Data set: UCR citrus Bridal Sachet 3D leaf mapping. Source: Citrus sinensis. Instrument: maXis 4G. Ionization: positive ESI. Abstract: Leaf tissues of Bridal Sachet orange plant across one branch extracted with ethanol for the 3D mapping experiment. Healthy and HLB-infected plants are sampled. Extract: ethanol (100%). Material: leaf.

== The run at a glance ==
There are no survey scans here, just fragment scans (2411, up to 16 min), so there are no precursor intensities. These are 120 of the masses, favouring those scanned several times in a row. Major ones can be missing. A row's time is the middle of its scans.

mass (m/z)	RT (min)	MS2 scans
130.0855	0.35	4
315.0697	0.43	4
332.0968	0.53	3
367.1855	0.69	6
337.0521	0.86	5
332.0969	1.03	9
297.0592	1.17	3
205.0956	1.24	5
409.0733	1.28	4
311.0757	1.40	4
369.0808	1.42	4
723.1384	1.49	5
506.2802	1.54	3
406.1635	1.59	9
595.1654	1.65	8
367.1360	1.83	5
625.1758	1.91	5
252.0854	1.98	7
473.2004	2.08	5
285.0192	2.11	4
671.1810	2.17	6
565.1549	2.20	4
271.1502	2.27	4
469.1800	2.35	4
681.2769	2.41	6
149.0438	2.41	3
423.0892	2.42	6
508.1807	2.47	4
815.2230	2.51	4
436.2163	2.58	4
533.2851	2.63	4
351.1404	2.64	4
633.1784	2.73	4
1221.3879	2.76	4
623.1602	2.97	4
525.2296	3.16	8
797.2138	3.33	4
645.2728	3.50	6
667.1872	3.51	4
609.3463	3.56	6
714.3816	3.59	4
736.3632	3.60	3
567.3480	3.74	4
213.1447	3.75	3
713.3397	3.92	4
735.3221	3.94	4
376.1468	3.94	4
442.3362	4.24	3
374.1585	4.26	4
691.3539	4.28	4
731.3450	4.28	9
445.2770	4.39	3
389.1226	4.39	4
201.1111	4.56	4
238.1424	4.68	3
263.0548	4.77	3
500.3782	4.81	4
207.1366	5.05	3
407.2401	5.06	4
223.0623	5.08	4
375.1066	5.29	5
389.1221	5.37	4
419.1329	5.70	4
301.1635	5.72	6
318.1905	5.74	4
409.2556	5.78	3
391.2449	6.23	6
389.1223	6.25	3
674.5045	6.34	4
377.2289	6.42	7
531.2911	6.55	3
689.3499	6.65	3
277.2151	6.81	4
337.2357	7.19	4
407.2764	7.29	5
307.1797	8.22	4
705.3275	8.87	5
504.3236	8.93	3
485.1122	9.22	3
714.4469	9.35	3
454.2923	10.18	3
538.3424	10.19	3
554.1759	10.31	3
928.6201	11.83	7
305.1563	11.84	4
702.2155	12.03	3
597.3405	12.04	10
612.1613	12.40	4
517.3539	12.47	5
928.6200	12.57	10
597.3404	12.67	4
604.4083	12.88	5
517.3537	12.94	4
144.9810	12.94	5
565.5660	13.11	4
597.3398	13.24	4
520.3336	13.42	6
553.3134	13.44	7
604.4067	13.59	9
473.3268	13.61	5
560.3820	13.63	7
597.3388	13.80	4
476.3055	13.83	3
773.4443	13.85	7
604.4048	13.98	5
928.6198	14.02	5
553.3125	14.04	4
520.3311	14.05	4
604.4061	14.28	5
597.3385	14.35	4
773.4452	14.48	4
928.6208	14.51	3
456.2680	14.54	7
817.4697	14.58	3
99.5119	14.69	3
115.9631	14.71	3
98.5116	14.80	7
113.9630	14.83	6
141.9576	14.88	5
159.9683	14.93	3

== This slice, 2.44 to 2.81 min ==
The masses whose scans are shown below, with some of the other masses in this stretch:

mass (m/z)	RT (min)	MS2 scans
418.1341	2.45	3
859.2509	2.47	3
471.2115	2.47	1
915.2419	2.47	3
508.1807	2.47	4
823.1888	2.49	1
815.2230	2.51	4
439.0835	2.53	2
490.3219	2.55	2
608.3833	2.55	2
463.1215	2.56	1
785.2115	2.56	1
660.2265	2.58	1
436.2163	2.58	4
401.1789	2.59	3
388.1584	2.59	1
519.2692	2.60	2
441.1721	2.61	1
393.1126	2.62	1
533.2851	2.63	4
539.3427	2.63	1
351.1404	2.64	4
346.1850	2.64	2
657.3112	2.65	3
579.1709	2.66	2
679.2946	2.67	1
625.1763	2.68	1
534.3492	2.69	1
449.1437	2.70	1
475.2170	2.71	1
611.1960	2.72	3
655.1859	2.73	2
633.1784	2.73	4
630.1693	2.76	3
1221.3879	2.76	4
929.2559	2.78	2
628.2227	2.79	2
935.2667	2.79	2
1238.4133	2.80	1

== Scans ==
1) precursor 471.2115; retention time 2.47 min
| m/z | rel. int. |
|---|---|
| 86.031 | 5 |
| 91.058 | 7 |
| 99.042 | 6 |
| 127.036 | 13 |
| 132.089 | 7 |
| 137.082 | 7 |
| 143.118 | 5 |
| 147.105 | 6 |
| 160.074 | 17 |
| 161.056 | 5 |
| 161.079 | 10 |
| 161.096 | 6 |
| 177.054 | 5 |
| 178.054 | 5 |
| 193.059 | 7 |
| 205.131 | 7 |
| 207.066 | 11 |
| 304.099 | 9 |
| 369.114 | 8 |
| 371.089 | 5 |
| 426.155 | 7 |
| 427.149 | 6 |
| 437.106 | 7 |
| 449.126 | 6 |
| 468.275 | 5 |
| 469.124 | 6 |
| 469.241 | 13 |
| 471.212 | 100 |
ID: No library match. Formula: undetermined. Neutral losses: C2H7N to 426.155, C12H20O10 to 147.105.

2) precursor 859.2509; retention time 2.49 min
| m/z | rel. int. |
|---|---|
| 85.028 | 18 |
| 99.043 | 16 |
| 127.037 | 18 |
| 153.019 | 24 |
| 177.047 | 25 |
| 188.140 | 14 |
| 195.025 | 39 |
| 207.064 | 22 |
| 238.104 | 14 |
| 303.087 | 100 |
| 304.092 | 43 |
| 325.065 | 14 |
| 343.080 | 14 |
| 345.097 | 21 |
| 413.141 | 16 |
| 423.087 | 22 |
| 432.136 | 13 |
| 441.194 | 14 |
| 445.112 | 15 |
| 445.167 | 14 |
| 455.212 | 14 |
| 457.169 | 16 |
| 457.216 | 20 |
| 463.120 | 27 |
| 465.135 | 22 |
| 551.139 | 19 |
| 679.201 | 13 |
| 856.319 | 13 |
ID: Assigned ions: 303.087 C16H15O6+, 153.019 C7H5O4+. Tentative composition C37H47O23+.

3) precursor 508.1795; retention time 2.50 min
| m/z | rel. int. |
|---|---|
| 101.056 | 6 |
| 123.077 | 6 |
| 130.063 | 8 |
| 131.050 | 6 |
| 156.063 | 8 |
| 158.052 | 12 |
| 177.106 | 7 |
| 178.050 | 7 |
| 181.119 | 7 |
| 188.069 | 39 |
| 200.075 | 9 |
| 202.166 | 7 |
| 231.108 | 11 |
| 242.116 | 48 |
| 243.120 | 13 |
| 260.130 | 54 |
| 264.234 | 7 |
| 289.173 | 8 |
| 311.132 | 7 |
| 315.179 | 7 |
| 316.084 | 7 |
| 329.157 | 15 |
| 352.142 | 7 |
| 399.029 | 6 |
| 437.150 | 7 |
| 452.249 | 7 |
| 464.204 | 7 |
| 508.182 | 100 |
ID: Composition C24H30NO11+; not identified further. A better scan would help confirm this.

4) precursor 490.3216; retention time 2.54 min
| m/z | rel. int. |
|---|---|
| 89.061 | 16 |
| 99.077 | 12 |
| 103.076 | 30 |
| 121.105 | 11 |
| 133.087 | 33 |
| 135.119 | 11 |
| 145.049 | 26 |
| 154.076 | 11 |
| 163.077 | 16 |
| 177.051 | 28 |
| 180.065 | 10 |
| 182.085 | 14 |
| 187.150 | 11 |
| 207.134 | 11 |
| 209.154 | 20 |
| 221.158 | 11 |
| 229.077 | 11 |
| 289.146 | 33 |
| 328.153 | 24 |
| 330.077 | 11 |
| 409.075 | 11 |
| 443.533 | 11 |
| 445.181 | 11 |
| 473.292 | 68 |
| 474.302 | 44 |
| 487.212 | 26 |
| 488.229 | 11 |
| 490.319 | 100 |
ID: Tentative composition C21H48NO11+. A better scan would help confirm this.

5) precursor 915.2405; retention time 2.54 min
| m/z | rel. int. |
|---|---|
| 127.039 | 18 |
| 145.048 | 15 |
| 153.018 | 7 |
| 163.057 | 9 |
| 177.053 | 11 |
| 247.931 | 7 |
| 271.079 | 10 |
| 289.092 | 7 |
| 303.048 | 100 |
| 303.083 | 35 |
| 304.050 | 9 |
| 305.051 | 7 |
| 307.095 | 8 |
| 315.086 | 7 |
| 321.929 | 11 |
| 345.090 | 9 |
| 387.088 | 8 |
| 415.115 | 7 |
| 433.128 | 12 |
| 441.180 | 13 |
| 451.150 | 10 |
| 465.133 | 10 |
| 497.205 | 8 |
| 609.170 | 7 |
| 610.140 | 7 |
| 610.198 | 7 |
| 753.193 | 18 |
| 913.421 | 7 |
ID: Ion C39H47O25+, likely [M+H-2H2O]+ of C39H50O27; structure open.

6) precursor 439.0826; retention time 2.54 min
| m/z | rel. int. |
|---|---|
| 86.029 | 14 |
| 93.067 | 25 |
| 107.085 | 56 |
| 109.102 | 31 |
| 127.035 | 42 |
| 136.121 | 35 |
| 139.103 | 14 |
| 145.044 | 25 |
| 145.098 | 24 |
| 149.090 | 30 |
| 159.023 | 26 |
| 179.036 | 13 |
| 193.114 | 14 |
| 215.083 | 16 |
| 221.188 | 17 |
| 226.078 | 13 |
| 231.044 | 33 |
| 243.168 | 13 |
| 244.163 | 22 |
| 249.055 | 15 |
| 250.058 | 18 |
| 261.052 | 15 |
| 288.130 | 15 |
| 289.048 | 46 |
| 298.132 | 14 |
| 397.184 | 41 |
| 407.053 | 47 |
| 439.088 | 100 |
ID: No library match. Formula: undetermined. Neutral losses: CH4O to 407.053. By mass alone: 149.090 C5H13N2O3+, 109.102 C8H13+.

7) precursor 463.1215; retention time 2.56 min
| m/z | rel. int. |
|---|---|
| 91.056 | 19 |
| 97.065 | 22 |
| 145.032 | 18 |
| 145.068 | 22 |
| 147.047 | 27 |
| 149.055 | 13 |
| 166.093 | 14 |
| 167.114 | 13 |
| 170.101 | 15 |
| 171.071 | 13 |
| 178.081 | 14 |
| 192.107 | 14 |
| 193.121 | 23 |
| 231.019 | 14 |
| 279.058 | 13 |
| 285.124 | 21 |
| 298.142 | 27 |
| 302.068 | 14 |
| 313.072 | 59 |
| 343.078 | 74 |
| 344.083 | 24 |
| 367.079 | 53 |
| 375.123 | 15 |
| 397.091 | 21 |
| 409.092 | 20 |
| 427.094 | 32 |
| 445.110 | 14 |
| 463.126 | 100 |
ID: Fragments: 397.091 C21H17O8+, 367.079 C20H15O7+, 343.078 C18H15O7+, 313.072 C17H13O6+, 193.121 C12H17O2+, 97.065 C6H9O+. Composition C22H23O11+; not identified further.

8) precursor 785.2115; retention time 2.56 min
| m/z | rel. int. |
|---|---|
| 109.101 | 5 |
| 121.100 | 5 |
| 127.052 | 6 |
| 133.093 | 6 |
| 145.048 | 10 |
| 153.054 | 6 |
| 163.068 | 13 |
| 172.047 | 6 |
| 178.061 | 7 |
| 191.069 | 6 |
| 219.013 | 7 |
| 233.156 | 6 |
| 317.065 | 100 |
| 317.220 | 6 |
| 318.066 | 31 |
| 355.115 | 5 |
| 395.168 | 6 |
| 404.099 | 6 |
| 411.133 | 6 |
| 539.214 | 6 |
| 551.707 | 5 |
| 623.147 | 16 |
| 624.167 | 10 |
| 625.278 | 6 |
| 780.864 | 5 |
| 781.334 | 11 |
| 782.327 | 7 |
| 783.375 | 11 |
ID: Fragment formulas: 623.147 C24H31O19+, 317.065 C16H13O7+, 145.048 C6H9O4+. Tentative composition C34H41O21+.

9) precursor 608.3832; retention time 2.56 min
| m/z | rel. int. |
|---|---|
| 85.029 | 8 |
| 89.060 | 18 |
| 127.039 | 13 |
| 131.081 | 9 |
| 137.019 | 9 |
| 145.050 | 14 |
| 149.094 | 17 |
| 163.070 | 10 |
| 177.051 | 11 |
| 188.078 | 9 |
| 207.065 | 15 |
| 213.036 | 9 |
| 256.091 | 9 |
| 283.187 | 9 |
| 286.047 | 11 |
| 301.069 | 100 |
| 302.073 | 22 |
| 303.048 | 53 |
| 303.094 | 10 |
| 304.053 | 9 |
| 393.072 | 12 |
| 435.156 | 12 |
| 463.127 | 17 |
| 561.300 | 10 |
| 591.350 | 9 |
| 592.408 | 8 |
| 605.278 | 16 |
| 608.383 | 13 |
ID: Tentative composition C26H58NO14+. A better scan would help confirm this.

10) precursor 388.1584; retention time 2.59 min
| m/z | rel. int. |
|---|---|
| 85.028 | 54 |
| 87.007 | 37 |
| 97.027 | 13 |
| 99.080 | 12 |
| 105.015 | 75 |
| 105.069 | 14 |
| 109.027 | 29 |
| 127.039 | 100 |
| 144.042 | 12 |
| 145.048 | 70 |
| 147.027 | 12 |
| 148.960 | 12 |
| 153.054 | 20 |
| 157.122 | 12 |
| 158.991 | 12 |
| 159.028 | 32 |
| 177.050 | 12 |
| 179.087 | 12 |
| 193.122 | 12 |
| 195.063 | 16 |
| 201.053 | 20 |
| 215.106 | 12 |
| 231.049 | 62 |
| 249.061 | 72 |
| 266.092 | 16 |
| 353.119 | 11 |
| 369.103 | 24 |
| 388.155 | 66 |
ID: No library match. Formula: undetermined. Neutral losses: H2O + NH3 to 353.119. By mass alone: 87.007 C3H3O3+, 85.028 C4H5O2+.

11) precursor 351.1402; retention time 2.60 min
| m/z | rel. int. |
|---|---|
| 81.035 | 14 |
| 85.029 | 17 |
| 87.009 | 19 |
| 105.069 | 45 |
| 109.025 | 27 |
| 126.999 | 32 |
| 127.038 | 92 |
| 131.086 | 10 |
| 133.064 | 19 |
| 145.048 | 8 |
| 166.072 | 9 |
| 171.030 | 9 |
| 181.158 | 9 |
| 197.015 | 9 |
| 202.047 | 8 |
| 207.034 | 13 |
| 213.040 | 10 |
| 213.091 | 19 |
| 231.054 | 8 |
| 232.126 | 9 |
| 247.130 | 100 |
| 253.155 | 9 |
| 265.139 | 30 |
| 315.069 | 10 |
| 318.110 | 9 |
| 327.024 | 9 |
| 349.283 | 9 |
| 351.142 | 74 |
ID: Tentative composition C16H24NaO7+. A better scan would help confirm this.

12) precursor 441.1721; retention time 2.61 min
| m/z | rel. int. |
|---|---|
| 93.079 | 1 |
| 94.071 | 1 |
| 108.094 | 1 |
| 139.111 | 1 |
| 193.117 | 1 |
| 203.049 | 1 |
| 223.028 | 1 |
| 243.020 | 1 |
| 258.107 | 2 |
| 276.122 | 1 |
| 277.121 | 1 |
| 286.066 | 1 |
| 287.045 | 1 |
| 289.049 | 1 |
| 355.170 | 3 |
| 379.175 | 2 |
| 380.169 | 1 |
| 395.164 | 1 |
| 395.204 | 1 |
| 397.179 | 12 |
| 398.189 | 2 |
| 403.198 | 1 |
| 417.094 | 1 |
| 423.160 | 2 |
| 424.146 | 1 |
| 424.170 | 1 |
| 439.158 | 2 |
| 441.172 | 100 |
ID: Tentative composition C19H30NaO10+.

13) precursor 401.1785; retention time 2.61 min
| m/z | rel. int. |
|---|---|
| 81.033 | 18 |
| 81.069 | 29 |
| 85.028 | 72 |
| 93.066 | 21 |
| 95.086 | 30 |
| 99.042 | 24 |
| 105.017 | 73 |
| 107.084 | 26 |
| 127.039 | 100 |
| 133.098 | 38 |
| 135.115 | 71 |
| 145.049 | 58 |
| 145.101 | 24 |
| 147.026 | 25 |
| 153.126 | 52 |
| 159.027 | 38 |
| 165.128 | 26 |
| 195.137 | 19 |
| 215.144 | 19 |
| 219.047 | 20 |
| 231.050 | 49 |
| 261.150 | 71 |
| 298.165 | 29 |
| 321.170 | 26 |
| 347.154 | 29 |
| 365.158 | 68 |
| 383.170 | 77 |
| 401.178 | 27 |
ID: Ion C19H29O9+, likely [M+H]+ of C19H28O9; structure open. A better scan would help confirm this.

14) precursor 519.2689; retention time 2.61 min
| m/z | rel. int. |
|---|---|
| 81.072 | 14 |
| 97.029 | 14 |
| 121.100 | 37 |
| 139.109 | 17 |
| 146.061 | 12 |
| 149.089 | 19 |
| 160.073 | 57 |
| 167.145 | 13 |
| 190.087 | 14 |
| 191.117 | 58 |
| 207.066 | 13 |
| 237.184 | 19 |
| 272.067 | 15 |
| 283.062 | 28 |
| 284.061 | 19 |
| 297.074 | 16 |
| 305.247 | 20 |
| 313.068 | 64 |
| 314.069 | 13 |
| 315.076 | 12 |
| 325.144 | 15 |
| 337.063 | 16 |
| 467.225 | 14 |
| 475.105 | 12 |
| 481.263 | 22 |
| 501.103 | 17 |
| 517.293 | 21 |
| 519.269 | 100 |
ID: Ion C27H39N2O8+, likely [M+H]+ of C27H38N2O8; structure open. A better scan would help confirm this.

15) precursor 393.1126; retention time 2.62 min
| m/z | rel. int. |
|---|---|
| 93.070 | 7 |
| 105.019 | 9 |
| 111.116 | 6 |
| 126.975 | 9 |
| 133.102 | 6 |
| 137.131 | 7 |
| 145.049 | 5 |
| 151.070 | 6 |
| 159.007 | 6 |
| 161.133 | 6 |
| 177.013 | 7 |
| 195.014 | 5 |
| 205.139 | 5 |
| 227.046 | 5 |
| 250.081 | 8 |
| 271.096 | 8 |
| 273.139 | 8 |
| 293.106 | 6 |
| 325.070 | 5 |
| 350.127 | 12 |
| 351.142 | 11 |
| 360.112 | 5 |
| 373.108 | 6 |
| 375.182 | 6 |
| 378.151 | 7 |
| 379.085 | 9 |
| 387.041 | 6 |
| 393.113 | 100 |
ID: Tentative composition C17H22NaO9+. Another ion of the same compound would help confirm this.

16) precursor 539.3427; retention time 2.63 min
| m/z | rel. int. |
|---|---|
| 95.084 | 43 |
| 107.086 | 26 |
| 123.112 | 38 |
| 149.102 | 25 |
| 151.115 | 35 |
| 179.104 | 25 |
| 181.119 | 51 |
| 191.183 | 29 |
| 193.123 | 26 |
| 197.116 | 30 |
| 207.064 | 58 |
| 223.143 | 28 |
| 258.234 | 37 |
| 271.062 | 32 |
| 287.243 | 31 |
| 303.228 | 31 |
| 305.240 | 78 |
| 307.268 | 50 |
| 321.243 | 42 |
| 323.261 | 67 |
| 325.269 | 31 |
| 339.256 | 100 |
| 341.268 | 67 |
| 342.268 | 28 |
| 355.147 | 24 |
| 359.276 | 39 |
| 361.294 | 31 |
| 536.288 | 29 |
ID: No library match. Formula: undetermined. Neutral losses: C6H12O6 to 359.276. By mass alone: 107.086 C8H11+.

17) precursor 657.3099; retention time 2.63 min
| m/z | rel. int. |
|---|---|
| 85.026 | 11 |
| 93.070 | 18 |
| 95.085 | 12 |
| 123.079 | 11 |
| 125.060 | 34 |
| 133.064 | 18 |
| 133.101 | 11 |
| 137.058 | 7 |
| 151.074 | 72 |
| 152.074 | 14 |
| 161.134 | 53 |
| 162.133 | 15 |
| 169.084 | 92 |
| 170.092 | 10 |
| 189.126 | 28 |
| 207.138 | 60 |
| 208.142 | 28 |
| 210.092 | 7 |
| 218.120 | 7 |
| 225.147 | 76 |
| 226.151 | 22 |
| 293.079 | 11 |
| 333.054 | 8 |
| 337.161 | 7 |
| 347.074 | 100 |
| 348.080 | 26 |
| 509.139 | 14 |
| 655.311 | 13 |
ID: Tentative composition C32H49O14+.

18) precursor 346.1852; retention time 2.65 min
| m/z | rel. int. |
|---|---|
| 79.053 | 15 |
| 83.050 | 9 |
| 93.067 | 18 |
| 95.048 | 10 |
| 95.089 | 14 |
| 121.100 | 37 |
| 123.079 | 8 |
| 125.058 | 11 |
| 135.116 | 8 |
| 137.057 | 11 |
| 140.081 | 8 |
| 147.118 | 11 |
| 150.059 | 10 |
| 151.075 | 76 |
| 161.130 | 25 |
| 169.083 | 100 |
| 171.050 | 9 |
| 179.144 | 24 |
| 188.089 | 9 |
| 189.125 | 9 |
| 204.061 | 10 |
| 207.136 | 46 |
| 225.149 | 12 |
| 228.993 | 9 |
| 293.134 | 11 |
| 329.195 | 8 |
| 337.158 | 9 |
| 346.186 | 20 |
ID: Tentative composition C16H28NO7+. A better scan would help confirm this.

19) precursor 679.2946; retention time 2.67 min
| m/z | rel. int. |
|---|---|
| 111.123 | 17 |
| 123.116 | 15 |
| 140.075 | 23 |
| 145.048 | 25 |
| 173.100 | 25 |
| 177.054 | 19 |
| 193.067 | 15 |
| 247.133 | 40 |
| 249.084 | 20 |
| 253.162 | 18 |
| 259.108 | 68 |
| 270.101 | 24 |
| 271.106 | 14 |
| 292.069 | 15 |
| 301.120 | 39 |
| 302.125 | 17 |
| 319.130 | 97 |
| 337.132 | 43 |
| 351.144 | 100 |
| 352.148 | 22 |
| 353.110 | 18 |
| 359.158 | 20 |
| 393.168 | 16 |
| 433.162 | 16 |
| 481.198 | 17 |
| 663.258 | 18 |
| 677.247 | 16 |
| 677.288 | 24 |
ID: Tentative composition C32H48NaO14+. A better scan would help confirm this.

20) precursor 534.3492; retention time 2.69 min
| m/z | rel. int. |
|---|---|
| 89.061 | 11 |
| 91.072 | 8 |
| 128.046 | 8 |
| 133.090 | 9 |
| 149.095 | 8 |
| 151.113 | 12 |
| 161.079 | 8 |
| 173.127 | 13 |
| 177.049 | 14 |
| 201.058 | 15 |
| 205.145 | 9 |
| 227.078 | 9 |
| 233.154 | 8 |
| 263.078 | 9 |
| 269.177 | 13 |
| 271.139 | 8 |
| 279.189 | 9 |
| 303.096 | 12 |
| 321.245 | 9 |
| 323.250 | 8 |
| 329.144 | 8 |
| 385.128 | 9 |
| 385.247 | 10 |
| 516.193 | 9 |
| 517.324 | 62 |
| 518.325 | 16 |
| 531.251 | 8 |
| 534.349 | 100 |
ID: Tentative composition C23H52NO12+. A better scan would help confirm this.

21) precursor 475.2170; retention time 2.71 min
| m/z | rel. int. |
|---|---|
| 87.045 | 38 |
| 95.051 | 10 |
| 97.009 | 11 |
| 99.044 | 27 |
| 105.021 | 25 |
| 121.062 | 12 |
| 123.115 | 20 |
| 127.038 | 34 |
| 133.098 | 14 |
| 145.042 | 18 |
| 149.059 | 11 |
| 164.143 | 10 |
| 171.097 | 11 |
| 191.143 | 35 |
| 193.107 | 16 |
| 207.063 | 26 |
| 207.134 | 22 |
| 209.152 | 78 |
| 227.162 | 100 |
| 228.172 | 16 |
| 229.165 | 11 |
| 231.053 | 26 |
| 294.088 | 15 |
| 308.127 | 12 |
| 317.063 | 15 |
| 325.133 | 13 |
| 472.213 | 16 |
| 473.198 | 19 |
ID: Peaks explained: 227.162 C13H23O3+, 209.152 C13H21O2+, 191.143 C13H19O+, 87.045 C4H7O2+. Tentative composition C22H35O11+.

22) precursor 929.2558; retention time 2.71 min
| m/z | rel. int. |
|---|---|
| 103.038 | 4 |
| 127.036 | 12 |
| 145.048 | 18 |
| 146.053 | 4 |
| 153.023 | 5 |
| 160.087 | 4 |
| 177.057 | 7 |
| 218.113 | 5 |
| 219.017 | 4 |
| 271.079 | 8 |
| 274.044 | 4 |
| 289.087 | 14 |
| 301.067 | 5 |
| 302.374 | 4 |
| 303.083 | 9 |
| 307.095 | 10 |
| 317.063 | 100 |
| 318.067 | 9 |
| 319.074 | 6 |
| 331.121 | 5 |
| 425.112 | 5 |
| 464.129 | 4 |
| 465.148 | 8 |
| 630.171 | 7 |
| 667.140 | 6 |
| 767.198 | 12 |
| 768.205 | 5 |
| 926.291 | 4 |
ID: Assigned ions: 767.198 C34H39O20+, 317.063 C16H13O7+, 307.095 C19H15O4+, 303.083 C16H15O6+, 289.087 C19H13O3+, 145.048 C6H9O4+. Ion C40H49O25+, likely [M+H-2H2O]+ of C40H52O27; structure open.

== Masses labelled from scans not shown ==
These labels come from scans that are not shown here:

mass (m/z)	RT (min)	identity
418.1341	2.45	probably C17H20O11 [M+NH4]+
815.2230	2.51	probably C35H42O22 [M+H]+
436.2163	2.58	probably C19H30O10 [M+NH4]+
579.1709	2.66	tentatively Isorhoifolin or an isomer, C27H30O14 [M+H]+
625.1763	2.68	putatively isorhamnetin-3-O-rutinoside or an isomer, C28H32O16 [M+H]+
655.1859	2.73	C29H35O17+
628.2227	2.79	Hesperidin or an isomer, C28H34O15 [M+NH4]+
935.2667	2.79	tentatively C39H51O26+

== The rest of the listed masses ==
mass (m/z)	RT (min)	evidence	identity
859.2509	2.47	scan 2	tentatively C37H47O23+
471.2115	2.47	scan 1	unknown
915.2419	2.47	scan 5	probably C39H50O27 [M+H-2H2O]+
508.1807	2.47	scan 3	probably C24H30NO11+
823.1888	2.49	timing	probably [2M+Na]+ of the molecule that gives 418.1341 (C17H20O11)
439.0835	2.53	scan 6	unknown
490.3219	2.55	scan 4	tentatively C21H48NO11+, in a PEG-type series, so probably a contaminant
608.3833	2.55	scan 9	tentatively C26H58NO14+, in a PEG-type series, so probably a contaminant
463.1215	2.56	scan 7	probably C22H23O11+
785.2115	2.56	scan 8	tentatively C34H41O21+
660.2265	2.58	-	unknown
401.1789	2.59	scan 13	probably C19H28O9 [M+H]+
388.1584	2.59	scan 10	unknown
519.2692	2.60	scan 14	probably C27H38N2O8 [M+H]+
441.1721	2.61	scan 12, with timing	probably [M+Na]+ of the molecule that gives 436.2163 (C19H30O10)
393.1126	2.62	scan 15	tentatively C17H22NaO9+
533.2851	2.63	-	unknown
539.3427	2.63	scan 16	unknown
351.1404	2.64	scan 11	tentatively C16H24NaO7+
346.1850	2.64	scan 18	tentatively C16H28NO7+
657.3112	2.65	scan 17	tentatively C32H49O14+
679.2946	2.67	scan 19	tentatively C32H48NaO14+
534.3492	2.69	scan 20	tentatively C23H52NO12+, in a PEG-type series, so probably a contaminant
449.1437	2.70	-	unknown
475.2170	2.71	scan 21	tentatively C22H35O11+
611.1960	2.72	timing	probably [M+H]+ of the molecule that gives 628.2227 (Hesperidin or an isomer)
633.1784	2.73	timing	probably [M+Na]+ of the molecule that gives 628.2227 (Hesperidin or an isomer)
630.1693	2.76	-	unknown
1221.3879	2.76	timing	probably [2M+H]+ of the molecule that gives 628.2227 (Hesperidin or an isomer)
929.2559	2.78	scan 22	probably C40H52O27 [M+H-2H2O]+
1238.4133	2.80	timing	probably [2M+NH4]+ of the molecule that gives 628.2227 (Hesperidin or an isomer)

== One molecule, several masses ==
- At 2.45 min, 2 masses probably come from one molecule, C17H20O11: 418.1341 [M+NH4]+ and 823.1888 [2M+Na]+.
- At 2.58 min, 2 masses probably come from one molecule, C19H30O10: 436.2163 [M+NH4]+ and 441.1721 [M+Na]+.
- At 2.79 min, 5 masses probably come from one molecule, Hesperidin or an isomer (C28H34O15): 628.2227 [M+NH4]+, 611.1960 [M+H]+, 633.1784 [M+Na]+, 1221.3879 [2M+H]+ and 1238.4133 [2M+NH4]+.